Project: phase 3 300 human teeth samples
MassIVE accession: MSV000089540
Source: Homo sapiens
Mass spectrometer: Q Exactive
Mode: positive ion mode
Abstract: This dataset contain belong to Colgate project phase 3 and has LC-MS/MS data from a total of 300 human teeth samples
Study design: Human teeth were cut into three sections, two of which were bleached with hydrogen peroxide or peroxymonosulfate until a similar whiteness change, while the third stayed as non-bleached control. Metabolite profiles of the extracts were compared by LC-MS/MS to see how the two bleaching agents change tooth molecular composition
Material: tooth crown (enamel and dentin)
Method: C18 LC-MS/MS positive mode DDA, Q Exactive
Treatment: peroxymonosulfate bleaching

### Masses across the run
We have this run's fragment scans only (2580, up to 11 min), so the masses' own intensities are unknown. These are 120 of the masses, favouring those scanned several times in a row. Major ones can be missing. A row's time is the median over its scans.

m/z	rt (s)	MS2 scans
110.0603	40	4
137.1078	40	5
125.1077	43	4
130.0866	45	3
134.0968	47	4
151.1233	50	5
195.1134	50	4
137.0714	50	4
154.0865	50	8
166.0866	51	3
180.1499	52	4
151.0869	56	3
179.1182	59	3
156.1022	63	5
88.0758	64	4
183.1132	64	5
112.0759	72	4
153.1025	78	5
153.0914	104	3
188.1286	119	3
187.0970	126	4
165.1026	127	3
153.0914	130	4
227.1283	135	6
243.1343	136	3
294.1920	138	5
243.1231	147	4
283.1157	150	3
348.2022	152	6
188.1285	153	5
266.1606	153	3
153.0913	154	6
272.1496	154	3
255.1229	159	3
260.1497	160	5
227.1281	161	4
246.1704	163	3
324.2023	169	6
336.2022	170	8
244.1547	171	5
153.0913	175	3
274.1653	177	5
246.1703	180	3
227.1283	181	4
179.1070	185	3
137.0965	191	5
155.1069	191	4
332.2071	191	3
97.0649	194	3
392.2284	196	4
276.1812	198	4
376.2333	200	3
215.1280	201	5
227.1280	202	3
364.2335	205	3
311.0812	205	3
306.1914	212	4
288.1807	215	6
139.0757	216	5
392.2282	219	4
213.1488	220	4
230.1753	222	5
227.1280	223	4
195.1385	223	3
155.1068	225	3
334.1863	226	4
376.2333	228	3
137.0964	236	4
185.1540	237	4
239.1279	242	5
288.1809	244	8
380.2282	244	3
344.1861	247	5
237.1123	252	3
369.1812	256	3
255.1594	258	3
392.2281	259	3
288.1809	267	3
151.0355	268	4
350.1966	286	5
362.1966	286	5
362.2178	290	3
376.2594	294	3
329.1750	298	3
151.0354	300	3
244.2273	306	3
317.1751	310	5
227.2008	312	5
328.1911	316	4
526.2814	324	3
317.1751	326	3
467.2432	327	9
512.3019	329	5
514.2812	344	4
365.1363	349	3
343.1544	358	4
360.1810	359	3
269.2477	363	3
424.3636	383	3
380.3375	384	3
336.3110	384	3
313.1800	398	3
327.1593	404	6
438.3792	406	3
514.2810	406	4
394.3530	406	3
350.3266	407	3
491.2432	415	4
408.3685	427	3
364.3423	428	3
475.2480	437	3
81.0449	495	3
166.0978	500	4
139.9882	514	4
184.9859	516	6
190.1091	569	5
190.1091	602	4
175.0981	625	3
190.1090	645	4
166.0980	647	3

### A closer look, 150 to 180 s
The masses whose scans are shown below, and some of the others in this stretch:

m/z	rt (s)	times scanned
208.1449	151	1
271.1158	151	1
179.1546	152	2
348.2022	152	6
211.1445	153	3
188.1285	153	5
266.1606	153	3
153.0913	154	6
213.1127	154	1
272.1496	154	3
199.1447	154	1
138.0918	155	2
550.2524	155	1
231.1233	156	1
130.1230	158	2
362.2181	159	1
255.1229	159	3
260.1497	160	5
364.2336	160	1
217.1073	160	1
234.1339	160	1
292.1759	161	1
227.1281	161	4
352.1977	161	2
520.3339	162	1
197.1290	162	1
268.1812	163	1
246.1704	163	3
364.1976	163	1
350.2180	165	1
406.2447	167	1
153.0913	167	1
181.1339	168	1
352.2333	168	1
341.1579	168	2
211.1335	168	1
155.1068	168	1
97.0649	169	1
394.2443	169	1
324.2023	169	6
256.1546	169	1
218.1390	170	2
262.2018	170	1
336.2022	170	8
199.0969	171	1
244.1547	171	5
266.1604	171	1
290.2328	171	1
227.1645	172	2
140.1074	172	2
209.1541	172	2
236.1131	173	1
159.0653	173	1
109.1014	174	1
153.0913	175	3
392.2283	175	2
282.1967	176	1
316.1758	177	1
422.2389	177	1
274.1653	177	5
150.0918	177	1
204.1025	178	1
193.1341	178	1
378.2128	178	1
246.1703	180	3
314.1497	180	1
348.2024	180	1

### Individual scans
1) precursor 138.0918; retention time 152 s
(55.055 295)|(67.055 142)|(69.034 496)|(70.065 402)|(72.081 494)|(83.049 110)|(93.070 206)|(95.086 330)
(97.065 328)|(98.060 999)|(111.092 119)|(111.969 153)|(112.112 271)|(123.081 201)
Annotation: The ion is C8H12NO+. (p = 0.97).
Peak assignments: m/z 55.055 C4H7+ (C4H5NO lost); m/z 67.055 C5H7+ (C3H5NO lost); m/z 69.034 C4H5O+ (C4H7N lost); m/z 70.065 C4H8N+ (C4H4O lost); m/z 72.081 C4H10N+ (C4H2O lost); m/z 83.049 C5H7O+ (C3H5N lost); m/z 93.070 C7H9+ (CH3NO lost); m/z 95.086 C7H11+ (HNCO lost); m/z 97.065 C6H9O+ (C2H3N lost); m/z 98.060 C5H8NO+ (C3H4 lost)

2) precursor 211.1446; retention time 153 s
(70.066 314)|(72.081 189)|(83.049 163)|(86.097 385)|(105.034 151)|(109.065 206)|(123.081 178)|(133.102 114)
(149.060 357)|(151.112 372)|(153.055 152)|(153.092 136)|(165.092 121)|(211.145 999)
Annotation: C11H19N2O2+; most likely C11H18N2O2 as [M+H]+. No structure assigned. (p = 0.96). Class: Carboxylic acids and derivatives.
Peak assignments: m/z 70.066 C4H8N+; m/z 72.081 C4H10N+; m/z 83.049 C5H7O+; m/z 86.097 C5H12N+; m/z 105.034 C7H5O+; m/z 109.065 C7H9O+; m/z 133.102 C10H13+ (CH6N2O2 lost); m/z 151.112 C10H15O+ (CH4N2O lost); m/z 153.092 C9H13O2+ (C2H6N2 lost); m/z 165.092 C10H13O2+ (CH6N2 lost); m/z 211.145 precursor

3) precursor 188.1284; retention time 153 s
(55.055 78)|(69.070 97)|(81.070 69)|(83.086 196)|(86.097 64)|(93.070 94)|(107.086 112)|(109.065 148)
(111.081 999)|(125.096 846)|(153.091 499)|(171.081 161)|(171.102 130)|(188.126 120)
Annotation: C9H18NO3+; most likely C9H14O3 as [M+NH4]+. No structure assigned. (p = 0.93). Class: Lactones.
Chance of each structure for C9H14O3 [M+NH4]+: 5-acetyl-4,4,5-trimethyloxolan-2-one, CC(=O)C1(C)OC(=O)CC1(C)C (6%); 7-acetyl-7-methyloxepan-2-one, CC(=O)C1(C)CCCCC(=O)O1 (4%); not listed (90%)
Peak assignments: m/z 55.055 C4H7+; m/z 69.070 C5H9+; m/z 81.070 C6H9+; m/z 83.086 C6H11+; m/z 93.070 C7H9+; m/z 107.086 C8H11+; m/z 109.065 C7H9O+; m/z 111.081 C7H11O+ (C2H7NO2 lost); m/z 125.096 C8H13O+ (CH5NO2 lost); m/z 153.091 C9H13O2+ (H2O + NH3 lost); m/z 171.102 C9H15O3+ (NH3 lost)

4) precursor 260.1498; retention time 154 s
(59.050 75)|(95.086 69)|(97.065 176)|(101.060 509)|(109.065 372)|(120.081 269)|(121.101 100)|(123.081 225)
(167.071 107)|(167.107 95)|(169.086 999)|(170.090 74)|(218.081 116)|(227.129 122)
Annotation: The ion is C12H22NO5+. (p = 0.91).
Peak assignments: m/z 59.050 C3H7O+; m/z 95.086 C7H11+; m/z 97.065 C6H9O+; m/z 101.060 C5H9O2+; m/z 109.065 C7H9O+; m/z 121.101 C9H13+; m/z 167.071 C9H11O3+; m/z 167.107 C10H15O2+ (C2H7NO3 lost); m/z 169.086 C9H13O3+ (C3H9NO2 lost)

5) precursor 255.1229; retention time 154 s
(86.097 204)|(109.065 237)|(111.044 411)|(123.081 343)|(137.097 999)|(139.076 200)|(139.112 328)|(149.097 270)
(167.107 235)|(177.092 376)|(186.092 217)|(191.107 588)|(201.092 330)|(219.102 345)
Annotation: Formula only (level 4): ion C13H19O5+; adduct uncertain.
Peak assignments: m/z 109.065 C7H9O+; m/z 111.044 C6H7O2+; m/z 137.097 C9H13O+; m/z 139.076 C8H11O2+; m/z 139.112 C9H15O+; m/z 149.097 C10H13O+; m/z 167.107 C10H15O2+ (C3H4O3 lost); m/z 177.092 C11H13O2+ (C2H6O3 lost); m/z 191.107 C12H15O2+ (CH2O2 + H2O lost); m/z 201.092 C13H13O2+ (3 H2O lost); m/z 219.102 C13H15O3+ (2 H2O lost)

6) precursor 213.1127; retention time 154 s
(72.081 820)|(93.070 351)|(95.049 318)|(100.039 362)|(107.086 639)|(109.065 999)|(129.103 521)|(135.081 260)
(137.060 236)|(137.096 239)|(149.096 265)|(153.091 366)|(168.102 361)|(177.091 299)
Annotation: Mass differences fit 2 H2O to 177.091, C2H4O2 to 153.091, CH2O2 + H2O to 149.096. Small ions: 149.096 C10H13O+, 137.096 C9H13O+, 135.081 C9H11O+, 109.065 C7H9O+, 107.086 C8H11+, 95.049 C6H7O+, 93.070 C7H9+, 72.081 C4H10N+.

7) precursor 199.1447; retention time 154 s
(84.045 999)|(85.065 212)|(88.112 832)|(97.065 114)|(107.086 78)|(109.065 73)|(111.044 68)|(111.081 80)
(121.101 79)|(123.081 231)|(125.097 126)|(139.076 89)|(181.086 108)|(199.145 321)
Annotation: The ion is C10H19N2O2+. (p = 0.99). Class: Carboxylic acids and derivatives.
Peak assignments: m/z 84.045 C4H6NO+; m/z 85.065 C5H9O+; m/z 88.112 C5H14N+; m/z 97.065 C6H9O+; m/z 107.086 C8H11+ (C2H8N2O2 lost); m/z 109.065 C7H9O+ (C3H10N2O lost); m/z 111.044 C6H7O2+ (C4H12N2 lost); m/z 111.081 C7H11O+ (C3H8N2O lost); m/z 121.101 C9H13+ (CH6N2O2 lost); m/z 125.097 C8H13O+ (C2H6N2O lost); m/z 139.076 C8H11O2+ (C2H8N2 lost); m/z 199.145 precursor

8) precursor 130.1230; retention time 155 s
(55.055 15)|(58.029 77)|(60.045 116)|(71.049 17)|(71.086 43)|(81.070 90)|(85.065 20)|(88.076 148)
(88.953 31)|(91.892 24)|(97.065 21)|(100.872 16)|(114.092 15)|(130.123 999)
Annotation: C7H16NO+; most likely C7H15NO as [M+H]+. No structure assigned. (p = 0.95).
Chance of each structure for C7H15NO [M+H]+: N-methylhexanamide, CCCCCC(=O)NC (9%); N,4-dimethylpentanamide, CNC(=O)CCC(C)C (in silico) (4%); not listed (87%)
Peak assignments: m/z 55.055 C4H7+ (C3H9NO lost); m/z 58.029 C2H4NO+ (C5H12 lost); m/z 60.045 C2H6NO+ (C5H10 lost); m/z 71.049 C4H7O+ (C3H9N lost); m/z 71.086 C5H11+ (C2H5NO lost); m/z 81.070 C6H9+; m/z 85.065 C5H9O+ (C2H7N lost); m/z 88.076 C4H10NO+ (C3H6 lost); m/z 114.092 C6H12NO+ (CH4 lost); m/z 130.123 precursor

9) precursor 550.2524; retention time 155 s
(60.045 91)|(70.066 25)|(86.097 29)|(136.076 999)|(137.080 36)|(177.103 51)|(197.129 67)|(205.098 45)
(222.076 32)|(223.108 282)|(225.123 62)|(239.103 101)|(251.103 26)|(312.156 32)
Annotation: C25H36N5O9+; most likely C25H35N5O9 as [M+H]+. No structure assigned. (p = 0.97). Class: Polypeptides.
Chance of each structure for C25H35N5O9 [M+H]+: CC(C)CC(NC(=O)C1CCC(=O)N1)C(=O)NC(CO)C(=O)NC(Cc1ccc(O)cc1)C(=O)NCC(=O)O (in silico) (12%); CCC(C)C(NC(=O)C1CCC(=O)N1)C(=O)NC(CO)C(=O)NC(Cc1ccc(O)cc1)C(=O)NCC(=O)O (in silico) (4%); not listed (84%)
Peak assignments: m/z 60.045 C2H6NO+; m/z 136.076 C8H10NO+; m/z 177.103 C10H13N2O+; m/z 197.129 C10H17N2O2+; m/z 205.098 C11H13N2O2+; m/z 223.108 C11H15N2O3+; m/z 225.123 C11H17N2O3+; m/z 239.103 C11H15N2O4+

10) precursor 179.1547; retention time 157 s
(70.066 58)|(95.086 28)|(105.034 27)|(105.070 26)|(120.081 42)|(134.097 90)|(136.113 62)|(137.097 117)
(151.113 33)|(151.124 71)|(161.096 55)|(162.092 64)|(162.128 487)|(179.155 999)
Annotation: Tentative composition C11H19N2+. (p = 0.67).
Peak assignments: m/z 70.066 C4H8N+; m/z 95.086 C7H11+ (C4H8N2 lost); m/z 105.070 C8H9+ (C3H10N2 lost); m/z 120.081 C8H10N+ (C3H9N lost); m/z 134.097 C9H12N+ (C2H7N lost); m/z 136.113 C9H14N+ (C2H5N lost); m/z 151.124 C9H15N2+ (C2H4 lost); m/z 162.128 C11H16N+ (NH3 lost); m/z 179.155 precursor

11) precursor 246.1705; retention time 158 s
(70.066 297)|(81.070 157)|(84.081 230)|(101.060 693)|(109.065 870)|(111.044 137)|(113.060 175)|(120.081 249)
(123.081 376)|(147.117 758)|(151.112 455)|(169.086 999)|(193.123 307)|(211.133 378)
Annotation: The ion is C12H24NO4+. (p = 1.00).
Peak assignments: m/z 81.070 C6H9+; m/z 101.060 C5H9O2+; m/z 109.065 C7H9O+; m/z 111.044 C6H7O2+; m/z 113.060 C6H9O2+; m/z 147.117 C11H15+; m/z 151.112 C10H15O+; m/z 169.086 C9H13O3+; m/z 193.123 C12H17O2+ (2 H2O + NH3 lost); m/z 211.133 C12H19O3+ (H2O + NH3 lost)

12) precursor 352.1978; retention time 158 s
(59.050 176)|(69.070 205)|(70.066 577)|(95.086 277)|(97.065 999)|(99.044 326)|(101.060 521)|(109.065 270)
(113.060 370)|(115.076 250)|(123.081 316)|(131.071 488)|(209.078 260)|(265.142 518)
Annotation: The ion is C15H30NO8+. (p = 0.95).
Peak assignments: m/z 59.050 C3H7O+; m/z 69.070 C5H9+; m/z 95.086 C7H11+; m/z 97.065 C6H9O+; m/z 99.044 C5H7O2+; m/z 101.060 C5H9O2+; m/z 109.065 C7H9O+; m/z 113.060 C6H9O2+; m/z 115.076 C6H11O2+; m/z 131.071 C6H11O3+

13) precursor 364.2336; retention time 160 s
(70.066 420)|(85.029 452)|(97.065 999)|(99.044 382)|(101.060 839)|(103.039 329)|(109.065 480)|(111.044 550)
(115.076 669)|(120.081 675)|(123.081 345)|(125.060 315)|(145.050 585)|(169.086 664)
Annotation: The ion is C17H34NO7+. (p = 0.97).
Peak assignments: m/z 85.029 C4H5O2+; m/z 97.065 C6H9O+; m/z 99.044 C5H7O2+; m/z 101.060 C5H9O2+; m/z 103.039 C4H7O3+; m/z 109.065 C7H9O+; m/z 111.044 C6H7O2+; m/z 115.076 C6H11O2+; m/z 125.060 C7H9O2+; m/z 145.050 C6H9O4+; m/z 169.086 C9H13O3+

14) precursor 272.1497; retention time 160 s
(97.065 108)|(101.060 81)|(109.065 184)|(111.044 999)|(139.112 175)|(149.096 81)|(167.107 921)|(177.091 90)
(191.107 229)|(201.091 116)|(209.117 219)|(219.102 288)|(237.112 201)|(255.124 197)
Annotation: C13H22NO5+; most likely C13H18O5 as [M+NH4]+. No structure assigned. (p = 0.96).
Peak assignments: m/z 97.065 C6H9O+; m/z 101.060 C5H9O2+; m/z 109.065 C7H9O+; m/z 111.044 C6H7O2+; m/z 139.112 C9H15O+; m/z 149.096 C10H13O+; m/z 167.107 C10H15O2+; m/z 177.091 C11H13O2+; m/z 191.107 C12H15O2+; m/z 201.091 C13H13O2+; m/z 209.117 C12H17O3+ (CH5NO2 lost); m/z 219.102 C13H15O3+ (2 H2O + NH3 lost); m/z 237.112 C13H17O4+ (H2O + NH3 lost); m/z 255.124 C13H19O5+ (NH3 lost)

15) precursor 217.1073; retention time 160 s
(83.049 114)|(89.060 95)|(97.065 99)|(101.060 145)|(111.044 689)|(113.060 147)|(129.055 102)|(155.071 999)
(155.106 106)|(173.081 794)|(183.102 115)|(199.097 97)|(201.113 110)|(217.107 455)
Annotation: The ion is C10H17O5+. (p = 0.99).
Peak assignments: m/z 83.049 C5H7O+; m/z 89.060 C4H9O2+; m/z 97.065 C6H9O+; m/z 101.060 C5H9O2+; m/z 111.044 C6H7O2+; m/z 113.060 C6H9O2+; m/z 129.055 C6H9O3+ (C4H8O2 lost); m/z 155.071 C8H11O3+ (C2H6O2 lost); m/z 155.106 C9H15O2+ (CH2O3 lost); m/z 173.081 C8H13O4+ (C2H4O lost); m/z 199.097 C10H15O4+ (H2O lost); m/z 217.107 precursor

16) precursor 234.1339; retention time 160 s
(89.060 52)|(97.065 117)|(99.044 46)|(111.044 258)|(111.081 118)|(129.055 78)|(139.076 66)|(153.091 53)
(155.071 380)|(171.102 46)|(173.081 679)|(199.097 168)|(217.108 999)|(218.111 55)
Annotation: The ion is C10H20NO5+. (p = 1.00).
Peak assignments: m/z 89.060 C4H9O2+; m/z 97.065 C6H9O+; m/z 99.044 C5H7O2+; m/z 111.044 C6H7O2+; m/z 111.081 C7H11O+; m/z 129.055 C6H9O3+; m/z 139.076 C8H11O2+; m/z 153.091 C9H13O2+; m/z 155.071 C8H11O3+; m/z 171.102 C9H15O3+ (CH5NO2 lost); m/z 173.081 C8H13O4+ (C2H7NO lost); m/z 199.097 C10H15O4+ (H2O + NH3 lost); m/z 217.108 C10H17O5+ (NH3 lost)

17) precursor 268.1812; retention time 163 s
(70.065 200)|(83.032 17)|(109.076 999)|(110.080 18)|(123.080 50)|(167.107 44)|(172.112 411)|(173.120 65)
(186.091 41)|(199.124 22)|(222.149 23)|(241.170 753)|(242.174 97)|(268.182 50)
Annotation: The ion is C17H22N3+. (p = 0.99).
Peak assignments: m/z 70.065 C4H8N+; m/z 109.076 C6H9N2+; m/z 172.112 C12H14N+ (C5H8N2 lost); m/z 241.170 C16H21N2+ (HCN lost); m/z 268.182 precursor

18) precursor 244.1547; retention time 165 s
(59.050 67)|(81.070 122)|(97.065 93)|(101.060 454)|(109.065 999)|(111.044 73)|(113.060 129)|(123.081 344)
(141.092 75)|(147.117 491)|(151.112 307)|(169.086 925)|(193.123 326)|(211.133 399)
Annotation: C12H22NO4+; most likely C12H18O4 as [M+NH4]+. No structure assigned. (p = 0.90).
Peak assignments: m/z 59.050 C3H7O+; m/z 81.070 C6H9+; m/z 97.065 C6H9O+; m/z 101.060 C5H9O2+; m/z 109.065 C7H9O+; m/z 111.044 C6H7O2+; m/z 113.060 C6H9O2+; m/z 141.092 C8H13O2+; m/z 147.117 C11H15+; m/z 151.112 C10H15O+ (C2H7NO3 lost); m/z 169.086 C9H13O3+ (C3H9NO lost)

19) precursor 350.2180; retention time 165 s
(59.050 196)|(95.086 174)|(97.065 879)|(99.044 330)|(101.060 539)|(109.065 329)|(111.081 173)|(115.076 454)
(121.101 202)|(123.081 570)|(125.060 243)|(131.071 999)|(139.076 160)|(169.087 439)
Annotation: C16H32NO7+; most likely C16H28O7 as [M+NH4]+. No structure assigned. (p = 0.96).
Peak assignments: m/z 59.050 C3H7O+; m/z 95.086 C7H11+; m/z 97.065 C6H9O+; m/z 99.044 C5H7O2+; m/z 101.060 C5H9O2+; m/z 109.065 C7H9O+; m/z 111.081 C7H11O+; m/z 115.076 C6H11O2+; m/z 121.101 C9H13+; m/z 125.060 C7H9O2+; m/z 131.071 C6H11O3+; m/z 139.076 C8H11O2+; m/z 169.087 C9H13O3+

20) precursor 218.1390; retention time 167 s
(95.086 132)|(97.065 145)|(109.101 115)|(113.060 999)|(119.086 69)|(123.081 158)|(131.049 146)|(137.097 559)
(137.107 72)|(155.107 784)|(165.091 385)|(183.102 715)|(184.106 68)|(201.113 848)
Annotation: The ion is C10H20NO4+. (p = 1.00).
Peak assignments: m/z 95.086 C7H11+; m/z 97.065 C6H9O+; m/z 109.101 C8H13+; m/z 113.060 C6H9O2+; m/z 119.086 C9H11+; m/z 137.097 C9H13O+; m/z 155.107 C9H15O2+ (CH5NO2 lost); m/z 165.091 C10H13O2+ (2 H2O + NH3 lost); m/z 183.102 C10H15O3+ (H2O + NH3 lost); m/z 201.113 C10H17O4+ (NH3 lost)

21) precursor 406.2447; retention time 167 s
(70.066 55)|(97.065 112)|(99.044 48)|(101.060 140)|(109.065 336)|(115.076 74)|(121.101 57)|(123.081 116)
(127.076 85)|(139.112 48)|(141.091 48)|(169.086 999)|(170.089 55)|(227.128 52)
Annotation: C19H36NO8+; most likely C19H32O8 as [M+NH4]+. No structure assigned. (p = 0.97).
Peak assignments: m/z 97.065 C6H9O+; m/z 99.044 C5H7O2+; m/z 101.060 C5H9O2+; m/z 109.065 C7H9O+; m/z 115.076 C6H11O2+; m/z 121.101 C9H13+; m/z 127.076 C7H11O2+; m/z 139.112 C9H15O+; m/z 141.091 C8H13O2+; m/z 169.086 C9H13O3+; m/z 227.128 C12H19O4+

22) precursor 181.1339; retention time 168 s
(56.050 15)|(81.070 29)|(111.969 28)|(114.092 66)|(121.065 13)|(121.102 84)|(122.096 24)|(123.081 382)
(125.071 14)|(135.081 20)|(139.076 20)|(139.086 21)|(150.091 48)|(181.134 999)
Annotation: The ion is C10H17N2O+. (p = 0.99).
Peak assignments: m/z 81.070 C6H9+; m/z 114.092 C6H12NO+ (C4H5N lost); m/z 121.102 C9H13+ (CH4N2O lost); m/z 122.096 C8H12N+ (C2H5NO lost); m/z 135.081 C9H11O+ (CH6N2 lost); m/z 139.086 C7H11N2O+ (C3H6 lost); m/z 150.091 C9H12NO+ (CH5N lost); m/z 181.134 precursor

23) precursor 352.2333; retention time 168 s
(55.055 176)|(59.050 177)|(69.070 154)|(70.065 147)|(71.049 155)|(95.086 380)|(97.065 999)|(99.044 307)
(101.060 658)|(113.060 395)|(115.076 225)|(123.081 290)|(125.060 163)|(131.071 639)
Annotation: C16H34NO7+; most likely C16H30O7 as [M+NH4]+. No structure assigned. (p = 0.94). Class: Organooxygen compounds.
Peak assignments: m/z 55.055 C4H7+; m/z 59.050 C3H7O+; m/z 69.070 C5H9+; m/z 71.049 C4H7O+; m/z 95.086 C7H11+; m/z 97.065 C6H9O+; m/z 99.044 C5H7O2+; m/z 101.060 C5H9O2+; m/z 113.060 C6H9O2+; m/z 115.076 C6H11O2+; m/z 125.060 C7H9O2+; m/z 131.071 C6H11O3+

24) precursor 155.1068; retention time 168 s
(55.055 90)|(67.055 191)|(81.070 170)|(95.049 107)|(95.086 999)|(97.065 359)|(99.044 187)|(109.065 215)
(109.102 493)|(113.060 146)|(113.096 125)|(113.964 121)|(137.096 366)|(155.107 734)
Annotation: The ion is C9H15O2+. (p = 1.00).
Peak assignments: m/z 55.055 C4H7+; m/z 67.055 C5H7+ (C4H8O2 lost); m/z 81.070 C6H9+ (C3H6O2 lost); m/z 95.049 C6H7O+ (C3H8O lost); m/z 95.086 C7H11+ (C2H4O2 lost); m/z 97.065 C6H9O+ (C3H6O lost); m/z 99.044 C5H7O2+ (C4H8 lost); m/z 109.065 C7H9O+ (C2H6O lost); m/z 109.102 C8H13+ (CH2O2 lost); m/z 113.060 C6H9O2+ (C3H6 lost); m/z 113.096 C7H13O+ (C2H2O lost); m/z 137.096 C9H13O+ (H2O lost); m/z 155.107 precursor

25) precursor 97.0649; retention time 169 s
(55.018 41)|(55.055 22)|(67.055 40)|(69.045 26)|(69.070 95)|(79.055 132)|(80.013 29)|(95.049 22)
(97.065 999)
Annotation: The ion is C6H9O+. (p = 1.00).
Peak assignments: m/z 55.018 C3H3O+ (C3H6 lost); m/z 55.055 C4H7+ (C2H2O lost); m/z 67.055 C5H7+ (CH2O lost); m/z 69.070 C5H9+ (CO lost); m/z 79.055 C6H7+ (H2O lost); m/z 97.065 precursor

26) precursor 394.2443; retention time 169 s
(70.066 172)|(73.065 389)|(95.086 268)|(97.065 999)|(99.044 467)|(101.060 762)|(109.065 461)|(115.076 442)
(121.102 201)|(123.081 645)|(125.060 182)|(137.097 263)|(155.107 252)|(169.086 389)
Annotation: C18H36NO8+; most likely C18H32O8 as [M+NH4]+. No structure assigned. (p = 0.99).
Peak assignments: m/z 73.065 C4H9O+; m/z 95.086 C7H11+; m/z 97.065 C6H9O+; m/z 99.044 C5H7O2+; m/z 101.060 C5H9O2+; m/z 109.065 C7H9O+; m/z 115.076 C6H11O2+; m/z 121.102 C9H13+; m/z 125.060 C7H9O2+; m/z 137.097 C9H13O+; m/z 155.107 C9H15O2+; m/z 169.086 C9H13O3+

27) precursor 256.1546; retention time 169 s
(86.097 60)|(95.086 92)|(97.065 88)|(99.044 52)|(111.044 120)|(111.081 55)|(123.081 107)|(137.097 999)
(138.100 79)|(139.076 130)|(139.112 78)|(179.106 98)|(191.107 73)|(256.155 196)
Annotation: The ion is C13H22NO4+. (p = 0.98).
Peak assignments: m/z 86.097 C5H12N+; m/z 95.086 C7H11+; m/z 97.065 C6H9O+; m/z 99.044 C5H7O2+; m/z 111.044 C6H7O2+; m/z 111.081 C7H11O+; m/z 137.097 C9H13O+; m/z 139.076 C8H11O2+; m/z 139.112 C9H15O+; m/z 179.106 C11H15O2+ (C2H7NO2 lost); m/z 191.107 C12H15O2+; m/z 256.155 precursor

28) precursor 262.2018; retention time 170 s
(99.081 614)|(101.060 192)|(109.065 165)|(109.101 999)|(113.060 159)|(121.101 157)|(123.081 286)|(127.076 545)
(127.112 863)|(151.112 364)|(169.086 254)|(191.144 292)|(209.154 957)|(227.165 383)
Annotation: C13H28NO4+; most likely C13H24O4 as [M+NH4]+. No structure assigned. (p = 0.97).
Chance of each structure for C13H24O4 [M+NH4]+: CC(=O)CCC(O)C1(C)CCC(C(C)(C)O)O1 (11%); not listed (89%)
Peak assignments: m/z 99.081 C6H11O+; m/z 101.060 C5H9O2+; m/z 109.065 C7H9O+; m/z 109.101 C8H13+; m/z 113.060 C6H9O2+; m/z 121.101 C9H13+; m/z 127.076 C7H11O2+; m/z 127.112 C8H15O+; m/z 151.112 C10H15O+; m/z 191.144 C13H19O+; m/z 209.154 C13H21O2+ (2 H2O + NH3 lost); m/z 227.165 C13H23O3+ (H2O + NH3 lost)

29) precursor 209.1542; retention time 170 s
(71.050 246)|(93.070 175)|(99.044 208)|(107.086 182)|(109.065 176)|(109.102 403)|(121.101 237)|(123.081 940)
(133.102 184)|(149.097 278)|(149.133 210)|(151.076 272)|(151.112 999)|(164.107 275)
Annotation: Comes out with scan 28, and the two masses fit one molecule, C13H24O4, as [M+NH4]+ there and [M+H-2H2O]+ here. The ion is then C13H21O2+.
Peak assignments: m/z 71.050 C4H7O+; m/z 93.070 C7H9+; m/z 99.044 C5H7O2+; m/z 107.086 C8H11+; m/z 109.065 C7H9O+; m/z 109.102 C8H13+; m/z 121.101 C9H13+ (C4H8O2 lost); m/z 133.102 C10H13+ (C3H8O2 lost); m/z 149.097 C10H13O+ (C3H8O lost); m/z 149.133 C11H17+ (C2H4O2 lost); m/z 151.076 C9H11O2+ (C4H10 lost); m/z 151.112 C10H15O+ (C3H6O lost)

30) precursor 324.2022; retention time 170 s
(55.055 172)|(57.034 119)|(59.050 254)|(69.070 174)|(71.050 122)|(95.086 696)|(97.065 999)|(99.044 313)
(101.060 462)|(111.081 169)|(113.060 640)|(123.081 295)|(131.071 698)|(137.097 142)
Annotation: C14H30NO7+; most likely C14H26O7 as [M+NH4]+. No structure assigned. (p = 0.92).
Peak assignments: m/z 55.055 C4H7+; m/z 57.034 C3H5O+; m/z 59.050 C3H7O+; m/z 69.070 C5H9+; m/z 71.050 C4H7O+; m/z 95.086 C7H11+; m/z 97.065 C6H9O+; m/z 99.044 C5H7O2+; m/z 101.060 C5H9O2+; m/z 111.081 C7H11O+; m/z 113.060 C6H9O2+; m/z 131.071 C6H11O3+; m/z 137.097 C9H13O+

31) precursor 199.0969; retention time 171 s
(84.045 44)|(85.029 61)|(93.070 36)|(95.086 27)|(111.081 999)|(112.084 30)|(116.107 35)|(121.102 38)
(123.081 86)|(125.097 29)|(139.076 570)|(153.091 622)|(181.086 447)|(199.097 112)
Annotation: C10H15O4+; most likely C10H14O4 as [M+H]+. No structure assigned. (p = 0.99).
Peak assignments: m/z 85.029 C4H5O2+; m/z 111.081 C7H11O+ (C3H4O3 lost); m/z 139.076 C8H11O2+ (C2H4O2 lost); m/z 153.091 C9H13O2+ (CH2O2 lost); m/z 181.086 C10H13O3+ (H2O lost); m/z 199.097 precursor

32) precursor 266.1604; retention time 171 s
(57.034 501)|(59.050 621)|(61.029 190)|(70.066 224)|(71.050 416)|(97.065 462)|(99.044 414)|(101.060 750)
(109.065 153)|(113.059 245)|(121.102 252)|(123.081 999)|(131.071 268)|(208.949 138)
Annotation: The ion is C11H24NO6+. (p = 0.99).
Peak assignments: m/z 57.034 C3H5O+; m/z 59.050 C3H7O+; m/z 61.029 C2H5O2+; m/z 71.050 C4H7O+; m/z 97.065 C6H9O+; m/z 99.044 C5H7O2+; m/z 101.060 C5H9O2+; m/z 109.065 C7H9O+; m/z 113.059 C6H9O2+; m/z 121.102 C9H13+; m/z 131.071 C6H11O3+

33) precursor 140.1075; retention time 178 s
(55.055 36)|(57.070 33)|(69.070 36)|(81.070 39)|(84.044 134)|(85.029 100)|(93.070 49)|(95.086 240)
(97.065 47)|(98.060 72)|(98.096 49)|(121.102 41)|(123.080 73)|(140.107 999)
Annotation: The ion is C8H14NO+. (p = 0.98).
Peak assignments: m/z 55.055 C4H7+ (C4H7NO lost); m/z 57.070 C4H9+ (C4H5NO lost); m/z 69.070 C5H9+ (C3H5NO lost); m/z 81.070 C6H9+ (C2H5NO lost); m/z 84.044 C4H6NO+ (C4H8 lost); m/z 93.070 C7H9+ (CH5NO lost); m/z 95.086 C7H11+ (CH3NO lost); m/z 97.065 C6H9O+ (C2H5N lost); m/z 98.060 C5H8NO+ (C3H6 lost); m/z 98.096 C6H12N+ (C2H2O lost); m/z 140.107 precursor

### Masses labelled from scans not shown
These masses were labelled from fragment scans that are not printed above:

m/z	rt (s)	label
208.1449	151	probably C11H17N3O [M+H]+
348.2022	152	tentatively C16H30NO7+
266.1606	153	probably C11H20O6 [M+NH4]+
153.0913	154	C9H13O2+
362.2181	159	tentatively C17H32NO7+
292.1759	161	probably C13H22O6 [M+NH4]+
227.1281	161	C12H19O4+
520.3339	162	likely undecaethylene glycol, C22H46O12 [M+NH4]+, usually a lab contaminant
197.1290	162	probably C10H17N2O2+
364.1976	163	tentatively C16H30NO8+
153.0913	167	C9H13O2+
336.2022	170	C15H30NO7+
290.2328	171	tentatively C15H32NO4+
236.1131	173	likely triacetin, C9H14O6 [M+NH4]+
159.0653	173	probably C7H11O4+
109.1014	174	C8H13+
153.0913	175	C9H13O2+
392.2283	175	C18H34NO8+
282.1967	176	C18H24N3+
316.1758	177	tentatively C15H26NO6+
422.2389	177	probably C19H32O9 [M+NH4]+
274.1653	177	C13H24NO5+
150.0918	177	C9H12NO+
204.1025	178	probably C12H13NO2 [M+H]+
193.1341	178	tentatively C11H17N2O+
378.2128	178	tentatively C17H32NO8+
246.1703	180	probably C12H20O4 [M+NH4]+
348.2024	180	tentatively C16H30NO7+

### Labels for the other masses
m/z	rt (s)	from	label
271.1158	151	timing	probably [M+Na]+ of the molecule that gives 266.1606 (C11H20O6)
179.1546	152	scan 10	tentatively C11H19N2+
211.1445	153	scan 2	probably C11H18N2O2 [M+H]+
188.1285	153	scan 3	probably C9H14O3 [M+NH4]+
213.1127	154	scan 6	unassigned
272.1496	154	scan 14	probably C13H18O5 [M+NH4]+
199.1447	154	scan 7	C10H19N2O2+
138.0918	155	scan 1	C8H12NO+
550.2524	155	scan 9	probably C25H35N5O9 [M+H]+
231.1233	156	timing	probably [M+H-H2O]+ of the molecule that gives 266.1606 (C11H20O6)
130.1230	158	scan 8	probably C7H15NO [M+H]+
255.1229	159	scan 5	C13H19O5+
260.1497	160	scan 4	C12H22NO5+
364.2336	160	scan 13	C17H34NO7+
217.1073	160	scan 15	C10H17O5+
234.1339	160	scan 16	C10H20NO5+
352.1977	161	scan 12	C15H30NO8+
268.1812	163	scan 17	C17H22N3+
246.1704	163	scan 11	C12H24NO4+
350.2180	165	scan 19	probably C16H28O7 [M+NH4]+
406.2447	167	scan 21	probably C19H32O8 [M+NH4]+
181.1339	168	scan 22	C10H17N2O+
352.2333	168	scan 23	probably C16H30O7 [M+NH4]+
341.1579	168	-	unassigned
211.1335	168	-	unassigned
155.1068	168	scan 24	C9H15O2+
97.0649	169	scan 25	C6H9O+
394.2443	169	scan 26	probably C18H32O8 [M+NH4]+
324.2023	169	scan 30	probably C14H26O7 [M+NH4]+
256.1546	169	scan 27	C13H22NO4+
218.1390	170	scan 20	C10H20NO4+
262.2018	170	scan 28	probably C13H24O4 [M+NH4]+
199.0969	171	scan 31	probably C10H14O4 [M+H]+
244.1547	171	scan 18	probably C12H18O4 [M+NH4]+
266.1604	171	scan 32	C11H24NO6+
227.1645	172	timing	probably [M+H-H2O]+ of the molecule that gives 262.2018 (C13H24O4)
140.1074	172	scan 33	C8H14NO+
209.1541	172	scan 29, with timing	probably [M+H-2H2O]+ of the molecule that gives 262.2018 (C13H24O4)
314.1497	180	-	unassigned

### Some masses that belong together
- At 153 s, 3 masses probably come from one molecule, C11H20O6: 266.1606 [M+NH4]+, 271.1158 [M+Na]+ and 231.1233 [M+H-H2O]+.
- At 170 s, 3 masses probably come from one molecule, C13H24O4: 262.2018 [M+NH4]+, 227.1645 [M+H-H2O]+ and 209.1541 [M+H-2H2O]+.